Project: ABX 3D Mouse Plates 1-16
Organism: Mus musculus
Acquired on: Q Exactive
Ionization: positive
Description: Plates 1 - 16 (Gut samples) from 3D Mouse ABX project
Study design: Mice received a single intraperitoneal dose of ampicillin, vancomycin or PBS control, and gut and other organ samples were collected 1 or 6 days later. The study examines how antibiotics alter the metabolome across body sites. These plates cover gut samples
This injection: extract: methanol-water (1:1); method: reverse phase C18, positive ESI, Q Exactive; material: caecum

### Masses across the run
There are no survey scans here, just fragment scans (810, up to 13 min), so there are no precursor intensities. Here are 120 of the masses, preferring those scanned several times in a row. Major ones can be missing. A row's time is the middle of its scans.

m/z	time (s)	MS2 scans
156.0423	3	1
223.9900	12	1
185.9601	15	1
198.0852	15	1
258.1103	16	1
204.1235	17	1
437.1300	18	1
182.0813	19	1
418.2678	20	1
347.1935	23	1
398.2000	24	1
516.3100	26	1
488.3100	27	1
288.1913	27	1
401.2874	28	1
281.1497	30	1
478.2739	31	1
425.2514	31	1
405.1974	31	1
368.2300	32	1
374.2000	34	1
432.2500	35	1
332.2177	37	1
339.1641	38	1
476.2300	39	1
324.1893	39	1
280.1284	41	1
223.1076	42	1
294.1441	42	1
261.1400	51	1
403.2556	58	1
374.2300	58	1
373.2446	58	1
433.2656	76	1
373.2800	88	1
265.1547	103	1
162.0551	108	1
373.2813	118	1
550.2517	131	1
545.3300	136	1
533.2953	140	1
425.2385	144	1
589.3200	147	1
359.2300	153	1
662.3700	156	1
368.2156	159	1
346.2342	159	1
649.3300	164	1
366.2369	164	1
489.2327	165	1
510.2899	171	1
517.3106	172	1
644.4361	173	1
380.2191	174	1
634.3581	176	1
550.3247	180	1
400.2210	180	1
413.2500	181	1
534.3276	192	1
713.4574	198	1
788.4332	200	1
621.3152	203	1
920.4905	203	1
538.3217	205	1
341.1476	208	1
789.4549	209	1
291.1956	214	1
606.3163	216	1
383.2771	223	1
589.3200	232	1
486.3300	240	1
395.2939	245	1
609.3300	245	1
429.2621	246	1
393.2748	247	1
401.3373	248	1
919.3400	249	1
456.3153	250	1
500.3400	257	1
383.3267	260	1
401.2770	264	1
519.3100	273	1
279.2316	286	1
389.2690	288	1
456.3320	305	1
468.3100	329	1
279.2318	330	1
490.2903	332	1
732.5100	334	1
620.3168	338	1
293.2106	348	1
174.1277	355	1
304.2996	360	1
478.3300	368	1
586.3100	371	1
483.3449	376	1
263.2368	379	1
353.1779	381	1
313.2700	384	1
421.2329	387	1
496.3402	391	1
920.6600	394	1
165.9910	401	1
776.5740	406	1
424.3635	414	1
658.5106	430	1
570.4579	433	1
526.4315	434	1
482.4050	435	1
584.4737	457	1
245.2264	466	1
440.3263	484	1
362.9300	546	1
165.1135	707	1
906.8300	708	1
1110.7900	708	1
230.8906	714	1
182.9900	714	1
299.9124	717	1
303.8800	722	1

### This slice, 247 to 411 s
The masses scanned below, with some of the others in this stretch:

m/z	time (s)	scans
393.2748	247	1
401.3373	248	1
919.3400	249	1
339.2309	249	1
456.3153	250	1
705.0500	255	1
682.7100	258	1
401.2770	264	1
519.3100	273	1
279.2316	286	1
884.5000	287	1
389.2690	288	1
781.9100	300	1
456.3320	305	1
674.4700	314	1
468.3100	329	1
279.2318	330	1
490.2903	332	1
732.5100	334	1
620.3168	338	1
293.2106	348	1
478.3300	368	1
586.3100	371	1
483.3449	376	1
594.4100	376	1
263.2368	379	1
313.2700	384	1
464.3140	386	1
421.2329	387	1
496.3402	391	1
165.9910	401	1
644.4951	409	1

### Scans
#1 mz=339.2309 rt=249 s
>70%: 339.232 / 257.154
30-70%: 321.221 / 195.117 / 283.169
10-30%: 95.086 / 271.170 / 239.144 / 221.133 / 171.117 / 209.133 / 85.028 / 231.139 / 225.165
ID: Ion formula probably C23H31O2+. Estimated probability 0.81.
Peaks: 85.028: C4H5O2+ | 95.086: C7H11+ | 171.117: C13H15+ | 195.117: C15H15+ | 209.133: C16H17+ | 221.133: C17H17+ | 231.139: C15H19O2+ | 239.144: C17H19O+ | 257.154: C17H21O2+ | 271.170: C18H23O2+ | 283.169: C19H23O2+ | 321.221: C23H29O+ | 339.232: C23H31O2+ (precursor)

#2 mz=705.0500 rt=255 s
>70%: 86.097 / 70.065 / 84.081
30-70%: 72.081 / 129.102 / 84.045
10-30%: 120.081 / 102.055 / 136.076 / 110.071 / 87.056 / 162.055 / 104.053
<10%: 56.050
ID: By mass alone: 136.076 C8H10NO+, 129.102 C6H13N2O+, 120.081 C8H10N+, 110.071 C5H8N3+, 102.055 C4H8NO2+, 87.056 C3H7N2O+, 86.097 C5H12N+, 84.081 C5H10N+, 84.045 C4H6NO+, 72.081 C4H10N+, 70.065 C4H8N+, 56.050 C3H6N+. Possible markers: 136.076 (tyrosine immonium), 120.081 (phenylalanine immonium), 86.097 (leucine or isoleucine immonium). Formula: undetermined. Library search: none.

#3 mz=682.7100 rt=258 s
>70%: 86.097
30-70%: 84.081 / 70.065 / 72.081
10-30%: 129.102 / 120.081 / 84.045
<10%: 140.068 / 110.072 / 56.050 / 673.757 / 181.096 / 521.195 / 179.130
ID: By mass alone: 129.102 C6H13N2O+, 120.081 C8H10N+, 110.072 C5H8N3+, 86.097 C5H12N+, 84.081 C5H10N+, 84.045 C4H6NO+, 72.081 C4H10N+, 70.065 C4H8N+, 56.050 C3H6N+. Possible markers: 86.097 (leucine or isoleucine immonium), 84.081 (lysine or pipecolate immonium), 70.065 (proline immonium). Candidate ion formulas, none certain: C44H92NO3+, score 0.31. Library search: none.

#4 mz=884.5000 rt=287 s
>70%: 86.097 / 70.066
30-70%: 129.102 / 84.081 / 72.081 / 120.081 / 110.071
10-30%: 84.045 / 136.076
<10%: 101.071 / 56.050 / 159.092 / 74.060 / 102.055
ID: By mass alone: 159.092 C10H11N2+, 136.076 C8H10NO+, 129.102 C6H13N2O+, 120.081 C8H10N+, 110.071 C5H8N3+, 102.055 C4H8NO2+, 101.071 C4H9N2O+, 86.097 C5H12N+, 84.081 C5H10N+, 84.045 C4H6NO+, 74.060 C3H8NO+, 72.081 C4H10N+, 70.066 C4H8N+, 56.050 C3H6N+. Possible markers: 136.076 (tyrosine immonium), 120.081 (phenylalanine immonium), 110.071 (histidine immonium). Formula: undetermined. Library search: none.

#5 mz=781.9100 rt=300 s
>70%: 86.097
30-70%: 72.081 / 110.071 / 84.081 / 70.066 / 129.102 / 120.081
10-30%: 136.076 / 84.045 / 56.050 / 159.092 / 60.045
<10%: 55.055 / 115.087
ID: By mass alone: 159.092 C10H11N2+, 136.076 C8H10NO+, 129.102 C6H13N2O+, 120.081 C8H10N+, 115.087 C5H11N2O+, 110.071 C5H8N3+, 86.097 C5H12N+, 84.081 C5H10N+, 84.045 C4H6NO+, 72.081 C4H10N+, 70.066 C4H8N+, 60.045 C2H6NO+, 56.050 C3H6N+, 55.055 C4H7+. Possible markers: 136.076 (tyrosine immonium), 120.081 (phenylalanine immonium), 110.071 (histidine immonium). Formula: undetermined. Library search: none.

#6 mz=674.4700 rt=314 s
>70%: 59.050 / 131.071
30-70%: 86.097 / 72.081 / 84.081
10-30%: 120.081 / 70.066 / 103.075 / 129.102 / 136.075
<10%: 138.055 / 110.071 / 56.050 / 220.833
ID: By mass alone: 138.055 C7H8NO2+, 131.071 C6H11O3+, 129.102 C6H13N2O+, 120.081 C8H10N+, 110.071 C5H8N3+, 103.075 C5H11O2+, 86.097 C5H12N+, 84.081 C5H10N+, 72.081 C4H10N+, 70.066 C4H8N+, 59.050 C3H7O+, 56.050 C3H6N+. Possible markers: 120.081 (phenylalanine immonium), 86.097 (leucine or isoleucine immonium), 84.081 (lysine or pipecolate immonium). Formula: undetermined. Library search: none.

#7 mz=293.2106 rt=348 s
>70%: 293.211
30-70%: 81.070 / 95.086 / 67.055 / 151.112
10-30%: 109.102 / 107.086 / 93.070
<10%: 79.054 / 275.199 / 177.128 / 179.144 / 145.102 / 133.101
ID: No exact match. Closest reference: FA 18:3 ([M+H]+ 279.2319), shifted by +13.9793 (+O -H2). 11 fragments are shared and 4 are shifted. Likely C18H28O3, observed as [M+H]+. The scaffold is a hypothesis.
Peaks: 67.055: C5H7+ | 79.054: C6H7+ | 81.070: C6H9+ | 93.070: C7H9+ | 95.086: C7H11+ | 107.086: C8H11+ | 109.102: C8H13+ | 133.101: C10H13+ | 145.102: C11H13+ | 151.112: C10H15O+ | 177.128: C12H17O+ | 293.211: C18H29O3+ (precursor)

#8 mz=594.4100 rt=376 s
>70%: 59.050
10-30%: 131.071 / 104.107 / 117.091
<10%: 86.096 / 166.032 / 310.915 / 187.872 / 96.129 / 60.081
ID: By mass alone: 131.071 C6H11O3+, 117.091 C6H13O2+, 104.107 C5H14NO+, 86.096 C5H12N+, 59.050 C3H7O+. Formula: undetermined. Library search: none.

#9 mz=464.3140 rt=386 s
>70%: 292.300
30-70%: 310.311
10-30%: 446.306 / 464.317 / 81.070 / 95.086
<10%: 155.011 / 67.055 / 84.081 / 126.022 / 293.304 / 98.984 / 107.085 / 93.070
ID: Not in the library, but it fragments like LPE O-16:1 offset by +26.0157 = +C2H2. (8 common, 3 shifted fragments) Ion C23H47NO6P+, neutral C23H46NO6P. Likely change: C2H2 more (two carbons and a double bond). The formula is firmer than the structure.
Peaks: 81.070: C6H9+ | 84.081: C5H10N+ | 95.086: C7H11+ | 98.984: H4O4P+ | 107.085: C8H11+ | 155.011: C3H8O5P+ | 292.300: C20H38N+ | 310.311: C20H40NO+ | 464.317: C23H47NO6P+ (precursor)

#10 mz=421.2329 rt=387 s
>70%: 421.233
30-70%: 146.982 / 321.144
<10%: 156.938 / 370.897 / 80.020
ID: Tri(butoxyethyl)phosphate, CCCCOCCOP(=O)(OCCOCCCC)OCCOCCCC or a close isomer (C18H39O7P, [M+Na]+). Estimated probability 0.91. Likely class: Organic phosphoric acids and derivatives.
Candidates for C18H39O7P [M+Na]+, with the chance of each: Tri(butoxyethyl)phosphate, CCCCOCCOP(=O)(OCCOCCCC)OCCOCCCC (0.52) | 2-[2-(2-dodecoxyethoxy)ethoxy]ethyl dihydrogen phosphate, CCCCCCCCCCCCOCCOCCOCCOP(=O)(O)O (0.07) | something else (0.41)
Peaks: 146.982: C2H5NaO4P+ | 321.144: C12H27NaO6P+ | 421.233: C18H39NaO7P+ (precursor)

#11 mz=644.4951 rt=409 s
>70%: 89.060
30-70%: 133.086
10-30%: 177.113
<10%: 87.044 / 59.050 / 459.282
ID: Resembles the [M+NH4]+ spectrum of Polidocanol (CCCCCCCCCCCCOCCOCCOCCOCCOCCOCCOCCOCCOCCO, m/z 600.4681); the precursor differs by +C2H4O. 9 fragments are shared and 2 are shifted. Ion C32H70NO11+, neutral C32H66O11. The link is tentative.
Peaks: 87.044: C4H7O2+ | 89.060: C4H9O2+ | 133.086: C6H13O3+ | 177.113: C8H17O4+ | 459.282: C20H43O11+

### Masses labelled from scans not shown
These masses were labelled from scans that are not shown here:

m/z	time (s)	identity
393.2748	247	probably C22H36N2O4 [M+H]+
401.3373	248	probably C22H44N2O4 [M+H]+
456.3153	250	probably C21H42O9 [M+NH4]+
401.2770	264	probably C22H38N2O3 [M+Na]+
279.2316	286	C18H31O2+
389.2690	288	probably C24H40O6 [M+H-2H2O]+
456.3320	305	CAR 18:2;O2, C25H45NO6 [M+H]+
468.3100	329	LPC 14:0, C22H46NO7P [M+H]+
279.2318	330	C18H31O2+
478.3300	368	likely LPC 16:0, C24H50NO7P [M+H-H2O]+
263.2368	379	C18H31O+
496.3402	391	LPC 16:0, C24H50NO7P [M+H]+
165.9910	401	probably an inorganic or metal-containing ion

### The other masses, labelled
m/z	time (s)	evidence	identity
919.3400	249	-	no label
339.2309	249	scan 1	tentatively C23H31O2+
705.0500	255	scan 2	no label
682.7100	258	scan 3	no label
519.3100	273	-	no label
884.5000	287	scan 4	no label
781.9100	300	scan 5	no label
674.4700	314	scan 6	no label
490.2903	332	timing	probably [M+Na]+ of the molecule that gives 468.3100 (LPC 14:0)
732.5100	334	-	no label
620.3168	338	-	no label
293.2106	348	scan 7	probably C18H28O3 [M+H]+
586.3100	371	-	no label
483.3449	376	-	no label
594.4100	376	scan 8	no label
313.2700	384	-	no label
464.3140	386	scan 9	C23H47NO6P+
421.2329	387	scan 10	Tri(butoxyethyl)phosphate or an isomer, C18H39O7P [M+Na]+, usually a lab contaminant
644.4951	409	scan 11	probably C32H66O11 [M+NH4]+, in a PEG-type series, so probably a contaminant

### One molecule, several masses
- At 329 s, 2 masses probably come from one molecule, LPC 14:0 (C22H46NO7P): 468.3100 [M+H]+ and 490.2903 [M+Na]+.